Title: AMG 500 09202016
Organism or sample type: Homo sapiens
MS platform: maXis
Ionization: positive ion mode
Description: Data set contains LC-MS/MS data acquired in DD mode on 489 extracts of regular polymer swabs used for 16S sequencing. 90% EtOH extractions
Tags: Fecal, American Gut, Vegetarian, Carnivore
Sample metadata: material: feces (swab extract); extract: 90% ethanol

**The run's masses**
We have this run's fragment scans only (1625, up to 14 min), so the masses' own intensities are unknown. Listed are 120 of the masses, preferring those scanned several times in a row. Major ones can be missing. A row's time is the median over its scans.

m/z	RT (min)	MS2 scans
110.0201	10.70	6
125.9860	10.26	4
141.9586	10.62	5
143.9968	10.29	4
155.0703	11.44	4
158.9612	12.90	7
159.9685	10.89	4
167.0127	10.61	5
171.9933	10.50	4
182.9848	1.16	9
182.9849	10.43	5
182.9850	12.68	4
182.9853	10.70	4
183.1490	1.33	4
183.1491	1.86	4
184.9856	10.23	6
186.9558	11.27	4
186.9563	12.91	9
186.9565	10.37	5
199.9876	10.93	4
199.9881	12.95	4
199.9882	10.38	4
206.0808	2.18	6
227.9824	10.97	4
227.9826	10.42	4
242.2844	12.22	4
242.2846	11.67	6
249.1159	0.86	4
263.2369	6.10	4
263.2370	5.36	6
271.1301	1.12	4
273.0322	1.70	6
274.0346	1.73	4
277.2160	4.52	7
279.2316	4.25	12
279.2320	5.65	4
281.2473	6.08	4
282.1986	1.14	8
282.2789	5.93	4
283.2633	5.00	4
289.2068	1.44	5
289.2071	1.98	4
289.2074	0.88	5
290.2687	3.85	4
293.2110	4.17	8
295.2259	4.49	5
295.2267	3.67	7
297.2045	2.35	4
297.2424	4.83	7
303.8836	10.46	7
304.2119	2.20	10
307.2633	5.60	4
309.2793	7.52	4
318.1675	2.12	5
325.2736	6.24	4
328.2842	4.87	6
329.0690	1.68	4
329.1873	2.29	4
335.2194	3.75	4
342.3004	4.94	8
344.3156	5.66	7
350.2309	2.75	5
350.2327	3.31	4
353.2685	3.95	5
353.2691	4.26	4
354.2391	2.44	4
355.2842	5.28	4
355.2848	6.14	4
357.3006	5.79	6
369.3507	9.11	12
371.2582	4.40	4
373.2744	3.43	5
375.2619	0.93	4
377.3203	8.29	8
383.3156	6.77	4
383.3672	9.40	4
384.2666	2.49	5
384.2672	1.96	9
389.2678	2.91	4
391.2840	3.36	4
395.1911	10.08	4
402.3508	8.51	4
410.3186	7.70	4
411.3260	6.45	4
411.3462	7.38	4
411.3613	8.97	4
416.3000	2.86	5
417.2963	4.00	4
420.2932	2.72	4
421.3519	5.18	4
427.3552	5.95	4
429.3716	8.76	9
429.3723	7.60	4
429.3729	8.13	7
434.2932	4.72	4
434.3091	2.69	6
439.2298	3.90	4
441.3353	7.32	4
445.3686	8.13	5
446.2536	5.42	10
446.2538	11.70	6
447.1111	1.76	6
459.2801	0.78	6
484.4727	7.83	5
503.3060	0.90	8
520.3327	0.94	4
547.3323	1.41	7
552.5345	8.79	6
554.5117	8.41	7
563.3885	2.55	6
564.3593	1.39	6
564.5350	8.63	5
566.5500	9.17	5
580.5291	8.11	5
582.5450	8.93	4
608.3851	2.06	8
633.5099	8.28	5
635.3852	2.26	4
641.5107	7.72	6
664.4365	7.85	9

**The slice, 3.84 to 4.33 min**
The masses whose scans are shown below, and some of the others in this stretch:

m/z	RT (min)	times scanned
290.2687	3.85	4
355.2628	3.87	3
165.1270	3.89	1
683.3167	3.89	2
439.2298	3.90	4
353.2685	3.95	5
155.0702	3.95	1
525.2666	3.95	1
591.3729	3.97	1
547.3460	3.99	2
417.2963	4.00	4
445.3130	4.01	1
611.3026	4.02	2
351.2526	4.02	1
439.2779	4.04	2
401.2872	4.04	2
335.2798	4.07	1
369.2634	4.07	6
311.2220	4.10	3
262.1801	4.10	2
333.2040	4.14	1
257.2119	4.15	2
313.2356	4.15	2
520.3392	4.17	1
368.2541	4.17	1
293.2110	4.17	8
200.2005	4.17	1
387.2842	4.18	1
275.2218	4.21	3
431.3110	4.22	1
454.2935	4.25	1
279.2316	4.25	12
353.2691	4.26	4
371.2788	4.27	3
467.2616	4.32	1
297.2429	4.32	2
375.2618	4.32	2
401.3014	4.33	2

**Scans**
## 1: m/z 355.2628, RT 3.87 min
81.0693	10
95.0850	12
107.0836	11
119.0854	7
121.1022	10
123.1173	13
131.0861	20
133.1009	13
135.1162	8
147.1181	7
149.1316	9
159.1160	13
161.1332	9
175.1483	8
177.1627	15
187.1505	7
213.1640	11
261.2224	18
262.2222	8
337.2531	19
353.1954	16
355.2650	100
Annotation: The ion is C24H35O2+.
Peak formulas, by exact mass: 81.0693: C6H9+ | 95.0850: C7H11+ | 119.0854: C9H11+ | 123.1173: C9H15+ | 131.0861: C10H11+ | 133.1009: C10H13+ | 135.1162: C10H15+ | 149.1316: C11H17+ | 159.1160: C12H15+ | 161.1332: C12H17+ | 175.1483: C13H19+ | 177.1627: C13H21+ | 213.1640: C16H21+ | 261.2224: C18H29O+ loss of C6H6O | 337.2531: C24H33O+ loss of H2O | 355.2650: C24H35O2+ (precursor)

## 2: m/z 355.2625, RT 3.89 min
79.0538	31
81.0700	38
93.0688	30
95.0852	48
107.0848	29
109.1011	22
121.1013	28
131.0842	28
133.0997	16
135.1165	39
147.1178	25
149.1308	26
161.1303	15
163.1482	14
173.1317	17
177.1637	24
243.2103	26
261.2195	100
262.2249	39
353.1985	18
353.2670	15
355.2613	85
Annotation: Ion formula probably C24H35O2+.
Peak formulas, by exact mass: 79.0538: C6H7+ | 81.0700: C6H9+ | 93.0688: C7H9+ | 95.0852: C7H11+ | 107.0848: C8H11+ | 109.1011: C8H13+ | 121.1013: C9H13+ | 131.0842: C10H11+ | 133.0997: C10H13+ | 135.1165: C10H15+ | 163.1482: C12H19+ | 173.1317: C13H17+ | 177.1637: C13H21+ | 243.2103: C18H27+ | 261.2195: C18H29O+ loss of C6H6O | 355.2613: C24H35O2+ (precursor)

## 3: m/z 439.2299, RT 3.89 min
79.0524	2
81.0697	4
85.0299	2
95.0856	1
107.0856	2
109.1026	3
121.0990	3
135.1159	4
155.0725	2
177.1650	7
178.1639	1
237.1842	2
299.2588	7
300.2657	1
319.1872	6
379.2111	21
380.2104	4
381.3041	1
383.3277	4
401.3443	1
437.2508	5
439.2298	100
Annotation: C21H36NaO8+; most likely C21H36O8 as [M+Na]+. No structure assigned.
Peak formulas, by exact mass: 81.0697: C6H9+ | 95.0856: C7H11+ | 107.0856: C8H11+ | 135.1159: C10H15+ | 237.1842: C15H25O2+ | 299.2588: C18H35O3+ | 319.1872: C17H28NaO4+ | 379.2111: C21H31O6+ | 439.2298: C21H36NaO8+ (precursor)

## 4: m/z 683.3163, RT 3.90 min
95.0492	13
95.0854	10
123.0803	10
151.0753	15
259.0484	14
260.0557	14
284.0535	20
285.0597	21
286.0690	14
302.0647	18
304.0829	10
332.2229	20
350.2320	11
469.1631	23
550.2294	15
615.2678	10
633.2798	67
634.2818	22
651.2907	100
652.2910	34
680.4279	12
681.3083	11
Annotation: Neutral losses: CH4O to 651.2907. Fragments with one fitting formula: 95.0854 C7H11+.

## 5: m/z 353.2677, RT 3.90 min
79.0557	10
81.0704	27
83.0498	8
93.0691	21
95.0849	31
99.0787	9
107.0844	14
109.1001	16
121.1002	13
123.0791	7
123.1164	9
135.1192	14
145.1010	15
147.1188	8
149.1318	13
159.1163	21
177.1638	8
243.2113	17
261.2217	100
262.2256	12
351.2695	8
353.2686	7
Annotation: Likely the lipid MG 18:3 (C21H36O4, [M+H]+).
Peak formulas, by exact mass: 81.0704: C6H9+ | 83.0498: C5H7O+ | 93.0691: C7H9+ | 95.0849: C7H11+ | 107.0844: C8H11+ | 109.1001: C8H13+ | 121.1002: C9H13+ | 123.0791: C8H11O+ | 123.1164: C9H15+ | 145.1010: C11H13+ | 149.1318: C11H17+ | 159.1163: C12H15+ | 177.1638: C13H21+ | 243.2113: C18H27+ | 261.2217: C18H29O+ loss of C3H8O3 | 353.2686: C21H37O4+ (precursor)

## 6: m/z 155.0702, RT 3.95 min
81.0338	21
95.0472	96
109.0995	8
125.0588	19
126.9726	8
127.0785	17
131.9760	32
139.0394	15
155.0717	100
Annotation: Neutral losses: CH2O to 125.0588. Fragments with one fitting formula: 139.0394 C7H7O3+, 81.0338 C5H5O+.

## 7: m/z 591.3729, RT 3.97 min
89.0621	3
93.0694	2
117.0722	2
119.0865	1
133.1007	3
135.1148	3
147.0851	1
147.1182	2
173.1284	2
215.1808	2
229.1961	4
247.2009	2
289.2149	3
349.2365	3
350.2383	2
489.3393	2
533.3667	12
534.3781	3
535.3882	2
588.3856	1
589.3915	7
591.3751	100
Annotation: Fragments with one fitting formula: 133.1007 C10H13+, 93.0694 C7H9+.

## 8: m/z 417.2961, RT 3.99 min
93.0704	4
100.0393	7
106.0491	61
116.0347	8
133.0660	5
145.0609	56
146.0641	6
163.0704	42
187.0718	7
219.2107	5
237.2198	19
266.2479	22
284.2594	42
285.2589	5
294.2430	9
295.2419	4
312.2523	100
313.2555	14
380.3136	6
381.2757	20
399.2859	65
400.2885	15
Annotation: C21H41N2O6+; most likely C21H40N2O6 as [M+H]+. No structure assigned.
Peak formulas, by exact mass: 100.0393: C4H6NO2+ | 106.0491: C3H8NO3+ | 116.0347: C4H6NO3+ | 145.0609: C5H9N2O3+ | 163.0704: C5H11N2O4+ | 187.0718: C7H11N2O4+ | 219.2107: C16H27+ | 237.2198: C16H29O+ | 266.2479: C17H32NO+ | 284.2594: C17H34NO2+ | 294.2430: C18H32NO2+ | 312.2523: C18H34NO3+ | 381.2757: C21H37N2O4+ loss of 2 H2O | 399.2859: C21H39N2O5+ loss of H2O
Ranked candidates for C21H40N2O6 [M+H]+: CCCCCCCCCCCCCC(O)CC(=O)NCC(=O)NC(CO)C(=O)O (in silico): 0.20 | CC(C)CCCCCCCCCCC(O)CC(=O)NCC(=O)NC(CO)C(=O)O (in silico): 0.04 | something else: 0.76

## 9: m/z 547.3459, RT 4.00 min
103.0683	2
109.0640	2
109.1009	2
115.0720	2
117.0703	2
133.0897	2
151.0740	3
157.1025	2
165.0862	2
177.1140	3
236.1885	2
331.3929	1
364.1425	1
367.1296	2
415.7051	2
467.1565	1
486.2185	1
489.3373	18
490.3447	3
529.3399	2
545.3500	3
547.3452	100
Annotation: Fragments with one fitting formula: 117.0703 C9H9+, 109.1009 C8H13+.

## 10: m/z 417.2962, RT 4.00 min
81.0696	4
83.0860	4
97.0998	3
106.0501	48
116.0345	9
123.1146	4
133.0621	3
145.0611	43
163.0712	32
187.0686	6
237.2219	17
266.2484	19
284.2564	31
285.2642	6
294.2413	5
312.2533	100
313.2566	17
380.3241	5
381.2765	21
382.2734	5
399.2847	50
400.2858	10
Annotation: C21H41N2O6+; most likely C21H40N2O6 as [M+H]+. No structure assigned.
Peak formulas, by exact mass: 81.0696: C6H9+ | 83.0860: C6H11+ | 106.0501: C3H8NO3+ | 116.0345: C4H6NO3+ | 145.0611: C5H9N2O3+ | 163.0712: C5H11N2O4+ | 237.2219: C16H29O+ | 266.2484: C17H32NO+ | 284.2564: C17H34NO2+ | 294.2413: C18H32NO2+ | 312.2533: C18H34NO3+ | 381.2765: C21H37N2O4+ loss of 2 H2O | 399.2847: C21H39N2O5+ loss of H2O
Ranked candidates for C21H40N2O6 [M+H]+: CCCCCCCCCCCCCC(O)CC(=O)NCC(=O)NC(CO)C(=O)O (in silico): 0.20 | CC(C)CCCCCCCCCCC(O)CC(=O)NCC(=O)NC(CO)C(=O)O (in silico): 0.04 | something else: 0.76

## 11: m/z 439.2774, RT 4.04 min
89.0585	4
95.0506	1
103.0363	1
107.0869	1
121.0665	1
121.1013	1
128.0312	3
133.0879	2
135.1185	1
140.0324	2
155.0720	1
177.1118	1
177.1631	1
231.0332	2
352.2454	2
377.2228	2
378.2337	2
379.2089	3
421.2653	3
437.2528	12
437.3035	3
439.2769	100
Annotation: Appears at about the same time as scan 8, and the two masses fit one molecule, C21H40N2O6, as [M+H]+ there and [M+Na]+ here. The ion is then C21H40N2NaO6+.

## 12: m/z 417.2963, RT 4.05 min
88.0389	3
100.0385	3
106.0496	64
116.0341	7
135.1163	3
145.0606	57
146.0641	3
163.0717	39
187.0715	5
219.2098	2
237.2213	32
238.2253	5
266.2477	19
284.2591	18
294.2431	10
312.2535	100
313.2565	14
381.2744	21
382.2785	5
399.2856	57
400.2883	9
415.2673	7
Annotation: C21H41N2O6+; most likely C21H40N2O6 as [M+H]+. No structure assigned.
Peak formulas, by exact mass: 106.0496: C3H8NO3+ | 116.0341: C4H6NO3+ | 145.0606: C5H9N2O3+ | 163.0717: C5H11N2O4+ | 187.0715: C7H11N2O4+ | 237.2213: C16H29O+ | 266.2477: C17H32NO+ | 284.2591: C17H34NO2+ | 294.2431: C18H32NO2+ | 312.2535: C18H34NO3+ | 381.2744: C21H37N2O4+ loss of 2 H2O | 399.2856: C21H39N2O5+ loss of H2O
Ranked candidates for C21H40N2O6 [M+H]+: CCCCCCCCCCCCCC(O)CC(=O)NCC(=O)NC(CO)C(=O)O (in silico): 0.20 | CC(C)CCCCCCCCCCC(O)CC(=O)NCC(=O)NC(CO)C(=O)O (in silico): 0.04 | something else: 0.76

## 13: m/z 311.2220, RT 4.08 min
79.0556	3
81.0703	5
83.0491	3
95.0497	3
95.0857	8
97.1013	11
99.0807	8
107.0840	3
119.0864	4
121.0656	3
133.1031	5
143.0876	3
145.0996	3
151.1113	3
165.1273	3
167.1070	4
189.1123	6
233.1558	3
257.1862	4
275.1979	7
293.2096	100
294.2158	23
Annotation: The ion is C18H31O4+.
Peak formulas, by exact mass: 81.0703: C6H9+ | 95.0857: C7H11+ | 97.1013: C7H13+ | 99.0807: C6H11O+ | 189.1123: C9H17O4+ | 293.2096: C18H29O3+ loss of H2O

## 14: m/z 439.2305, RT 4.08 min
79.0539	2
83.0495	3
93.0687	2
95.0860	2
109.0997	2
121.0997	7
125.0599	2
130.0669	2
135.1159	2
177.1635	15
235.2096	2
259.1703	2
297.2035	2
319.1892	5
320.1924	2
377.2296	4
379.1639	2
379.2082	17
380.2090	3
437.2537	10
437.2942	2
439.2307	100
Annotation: C21H36NaO8+; most likely C21H36O8 as [M+Na]+. No structure assigned.
Peak formulas, by exact mass: 79.0539: C6H7+ | 83.0495: C5H7O+ | 93.0687: C7H9+ | 95.0860: C7H11+ | 125.0599: C7H9O2+ | 135.1159: C10H15+ | 177.1635: C13H21+ | 377.2296: C20H34NaO5+ loss of CH2O3 | 379.2082: C19H32NaO6+ loss of C2H4O2 | 439.2307: C21H36NaO8+ (precursor)

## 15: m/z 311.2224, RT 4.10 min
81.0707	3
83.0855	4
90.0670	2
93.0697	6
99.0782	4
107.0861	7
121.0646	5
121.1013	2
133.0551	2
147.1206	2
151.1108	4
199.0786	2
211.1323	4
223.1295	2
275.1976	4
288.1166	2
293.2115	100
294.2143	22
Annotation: The ion is C18H31O4+.
Peak formulas, by exact mass: 93.0697: C7H9+ | 107.0861: C8H11+ | 121.0646: C8H9O+ | 151.1108: C10H15O+ | 293.2115: C18H29O3+ loss of H2O

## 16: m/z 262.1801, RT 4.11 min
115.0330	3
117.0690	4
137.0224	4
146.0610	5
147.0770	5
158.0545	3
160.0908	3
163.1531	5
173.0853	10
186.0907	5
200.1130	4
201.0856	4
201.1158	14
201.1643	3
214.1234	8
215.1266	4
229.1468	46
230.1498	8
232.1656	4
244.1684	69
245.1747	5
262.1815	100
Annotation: C16H24NO2+; most likely C16H23NO2 as [M+H]+. No structure assigned.
Peak formulas, by exact mass: 117.0690: C9H9+ | 201.1158: C13H15NO+• | 201.1643: C15H21+ loss of CH3NO2 | 214.1234: C14H16NO+ | 229.1468: C15H19NO+• | 244.1684: C16H22NO+ loss of H2O | 262.1815: C16H24NO2+ (precursor)

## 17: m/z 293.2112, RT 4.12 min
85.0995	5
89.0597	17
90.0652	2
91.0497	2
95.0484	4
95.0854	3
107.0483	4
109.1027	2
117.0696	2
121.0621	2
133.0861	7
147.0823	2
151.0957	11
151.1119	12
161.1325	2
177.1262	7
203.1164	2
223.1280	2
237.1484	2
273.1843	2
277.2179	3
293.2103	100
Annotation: Ion formula probably C18H29O3+.
Peak formulas, by exact mass: 95.0484: C6H7O+ | 95.0854: C7H11+ | 107.0483: C7H7O+ | 117.0696: C9H9+ | 151.1119: C10H15O+ | 161.1325: C12H17+ | 177.1262: C12H17O+ | 237.1484: C14H21O3+ loss of C4H8 | 293.2103: C18H29O3+ (precursor)

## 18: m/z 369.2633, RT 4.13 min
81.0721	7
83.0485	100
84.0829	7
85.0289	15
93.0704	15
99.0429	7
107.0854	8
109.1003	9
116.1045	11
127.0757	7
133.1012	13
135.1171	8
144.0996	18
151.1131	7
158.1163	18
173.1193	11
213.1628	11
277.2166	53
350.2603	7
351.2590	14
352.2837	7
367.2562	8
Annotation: Ion formula probably C21H37O5+.
Peak formulas, by exact mass: 83.0485: C5H7O+ | 85.0289: C4H5O2+ | 93.0704: C7H9+ | 99.0429: C5H7O2+ | 107.0854: C8H11+ | 109.1003: C8H13+ | 127.0757: C7H11O2+ | 133.1012: C10H13+ | 135.1171: C10H15+ | 277.2166: C18H29O2+ loss of C3H8O3

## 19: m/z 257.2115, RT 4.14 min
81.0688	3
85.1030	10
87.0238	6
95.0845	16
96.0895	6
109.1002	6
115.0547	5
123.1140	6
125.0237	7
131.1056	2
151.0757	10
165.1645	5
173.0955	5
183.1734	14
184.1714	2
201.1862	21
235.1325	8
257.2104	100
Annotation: C15H29O3+; most likely C15H28O3 as [M+H]+. No structure assigned.

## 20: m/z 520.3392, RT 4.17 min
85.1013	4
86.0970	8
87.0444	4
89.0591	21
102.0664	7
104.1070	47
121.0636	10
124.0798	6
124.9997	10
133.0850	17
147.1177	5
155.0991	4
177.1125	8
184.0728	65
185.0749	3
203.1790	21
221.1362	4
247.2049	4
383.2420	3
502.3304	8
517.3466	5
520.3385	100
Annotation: Lipid: LPC 18:2 (C26H50NO7P, [M+H]+).
Peak formulas, by exact mass: 85.1013: C6H13+ | 86.0970: C5H12N+ | 87.0444: C4H7O2+ | 104.1070: C5H14NO+ | 121.0636: C8H9O+ | 124.9997: C2H6O4P+ | 184.0728: C5H15NO4P+ | 203.1790: C15H23+ | 247.2049: C17H27O+ | 502.3304: C26H49NO6P+ loss of H2O | 520.3385: C26H51NO7P+ (precursor)

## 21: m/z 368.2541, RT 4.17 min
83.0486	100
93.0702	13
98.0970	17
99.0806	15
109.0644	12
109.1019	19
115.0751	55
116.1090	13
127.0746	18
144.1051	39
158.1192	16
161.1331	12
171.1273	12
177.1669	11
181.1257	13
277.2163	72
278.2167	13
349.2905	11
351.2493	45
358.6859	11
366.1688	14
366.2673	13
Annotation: C19H34N3O4+; most likely C19H33N3O4 as [M+H]+. No structure assigned.
Peak formulas, by exact mass: 83.0486: C5H7O+ | 93.0702: C7H9+ | 98.0970: C6H12N+ | 99.0806: C6H11O+ | 109.0644: C7H9O+ | 109.1019: C8H13+ | 115.0751: C6H11O2+ | 127.0746: C7H11O2+ | 161.1331: C12H17+ | 277.2163: C18H29O2+ loss of CH5N3O2 | 351.2493: C19H33N3O3+•

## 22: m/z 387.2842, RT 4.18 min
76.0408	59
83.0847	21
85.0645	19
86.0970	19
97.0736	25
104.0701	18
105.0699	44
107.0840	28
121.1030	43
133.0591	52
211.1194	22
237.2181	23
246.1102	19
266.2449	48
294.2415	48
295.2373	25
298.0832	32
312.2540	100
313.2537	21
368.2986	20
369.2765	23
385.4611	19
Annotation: Ion formula probably C20H39N2O5+.

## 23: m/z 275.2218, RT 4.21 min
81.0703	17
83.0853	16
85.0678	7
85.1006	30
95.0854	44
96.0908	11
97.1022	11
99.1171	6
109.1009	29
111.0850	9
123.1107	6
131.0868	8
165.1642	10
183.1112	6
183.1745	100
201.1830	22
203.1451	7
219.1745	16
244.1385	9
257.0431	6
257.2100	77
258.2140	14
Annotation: Likely the lipid MG 12:0 (C15H30O4, [M+H]+).
Peak formulas, by exact mass: 81.0703: C6H9+ | 83.0853: C6H11+ | 85.1006: C6H13+ | 95.0854: C7H11+ | 99.1171: C7H15+ | 109.1009: C8H13+ | 165.1642: C12H21+ | 183.1745: C12H23O+ loss of C3H8O3 | 201.1830: C12H25O2+ loss of C3H6O2 | 257.2100: C15H29O3+ loss of H2O

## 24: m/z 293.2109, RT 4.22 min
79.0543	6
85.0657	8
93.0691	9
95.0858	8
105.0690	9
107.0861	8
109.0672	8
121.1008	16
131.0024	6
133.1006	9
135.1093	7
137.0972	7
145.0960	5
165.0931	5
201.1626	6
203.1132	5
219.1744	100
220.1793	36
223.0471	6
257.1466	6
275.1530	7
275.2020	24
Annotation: The ion is C18H29O3+.
Peak formulas, by exact mass: 79.0543: C6H7+ | 85.0657: C5H9O+ | 93.0691: C7H9+ | 95.0858: C7H11+ | 105.0690: C8H9+ | 107.0861: C8H11+ | 121.1008: C9H13+ | 133.1006: C10H13+ | 201.1626: C15H21+ loss of C3H8O3 | 219.1744: C15H23O+ loss of C3H6O2

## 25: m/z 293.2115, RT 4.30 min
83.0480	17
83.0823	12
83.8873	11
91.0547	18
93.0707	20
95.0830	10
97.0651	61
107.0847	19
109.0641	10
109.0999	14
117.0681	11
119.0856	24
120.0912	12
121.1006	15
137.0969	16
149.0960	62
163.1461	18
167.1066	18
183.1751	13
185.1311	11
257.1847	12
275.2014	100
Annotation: The ion is C18H29O3+.
Peak formulas, by exact mass: 83.0480: C5H7O+ | 91.0547: C7H7+ | 93.0707: C7H9+ | 97.0651: C6H9O+ | 107.0847: C8H11+ | 109.0641: C7H9O+ | 109.0999: C8H13+ | 119.0856: C9H11+ | 121.1006: C9H13+ | 137.0969: C9H13O+ | 149.0960: C10H13O+ | 167.1066: C10H15O2+ | 183.1751: C12H23O+ | 275.2014: C18H27O2+ loss of H2O

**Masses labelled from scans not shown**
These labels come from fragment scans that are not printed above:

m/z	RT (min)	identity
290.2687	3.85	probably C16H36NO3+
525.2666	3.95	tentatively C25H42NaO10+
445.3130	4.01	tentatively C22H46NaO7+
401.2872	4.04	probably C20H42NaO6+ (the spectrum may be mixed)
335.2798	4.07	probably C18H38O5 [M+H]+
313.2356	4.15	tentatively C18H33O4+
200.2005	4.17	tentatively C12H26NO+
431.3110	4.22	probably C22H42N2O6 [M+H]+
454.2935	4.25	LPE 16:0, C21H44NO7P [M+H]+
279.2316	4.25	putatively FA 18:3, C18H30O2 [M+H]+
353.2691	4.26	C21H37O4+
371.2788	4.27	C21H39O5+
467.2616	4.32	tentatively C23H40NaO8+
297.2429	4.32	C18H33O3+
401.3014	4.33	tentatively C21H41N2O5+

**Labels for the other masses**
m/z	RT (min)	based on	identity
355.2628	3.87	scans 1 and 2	C24H35O2+
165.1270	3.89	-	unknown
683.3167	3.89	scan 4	unknown
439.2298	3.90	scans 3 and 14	probably C21H36O8 [M+Na]+
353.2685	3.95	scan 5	likely MG 18:3, C21H36O4 [M+H]+
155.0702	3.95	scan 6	unknown
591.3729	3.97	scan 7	unknown
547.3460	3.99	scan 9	unknown
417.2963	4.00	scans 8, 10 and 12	probably C21H40N2O6 [M+H]+
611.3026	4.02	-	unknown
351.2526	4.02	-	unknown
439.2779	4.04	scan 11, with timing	probably [M+Na]+ of the molecule that gives 417.2963 (C21H40N2O6)
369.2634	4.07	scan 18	tentatively C21H37O5+
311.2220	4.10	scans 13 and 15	C18H31O4+
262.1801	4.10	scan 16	probably C16H23NO2 [M+H]+
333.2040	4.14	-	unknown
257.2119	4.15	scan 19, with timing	probably [M+H-H2O]+ of the molecule that gives 275.2218 (likely MG 12:0)
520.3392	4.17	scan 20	LPC 18:2, C26H50NO7P [M+H]+
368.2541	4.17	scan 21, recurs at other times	probably C19H33N3O4 [M+H]+ (perhaps background, or a peak's tail)
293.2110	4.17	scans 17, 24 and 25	tentatively C18H29O3+
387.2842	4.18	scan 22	tentatively C20H39N2O5+
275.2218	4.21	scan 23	likely MG 12:0, C15H30O4 [M+H]+
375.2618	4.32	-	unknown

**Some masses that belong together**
- At 4.00 min, 2 masses probably come from one molecule, C21H40N2O6: 417.2963 [M+H]+ and 439.2779 [M+Na]+.
- At 4.21 min, 2 masses probably come from one molecule, likely MG 12:0 (C15H30O4): 275.2218 [M+H]+ and 257.2119 [M+H-H2O]+.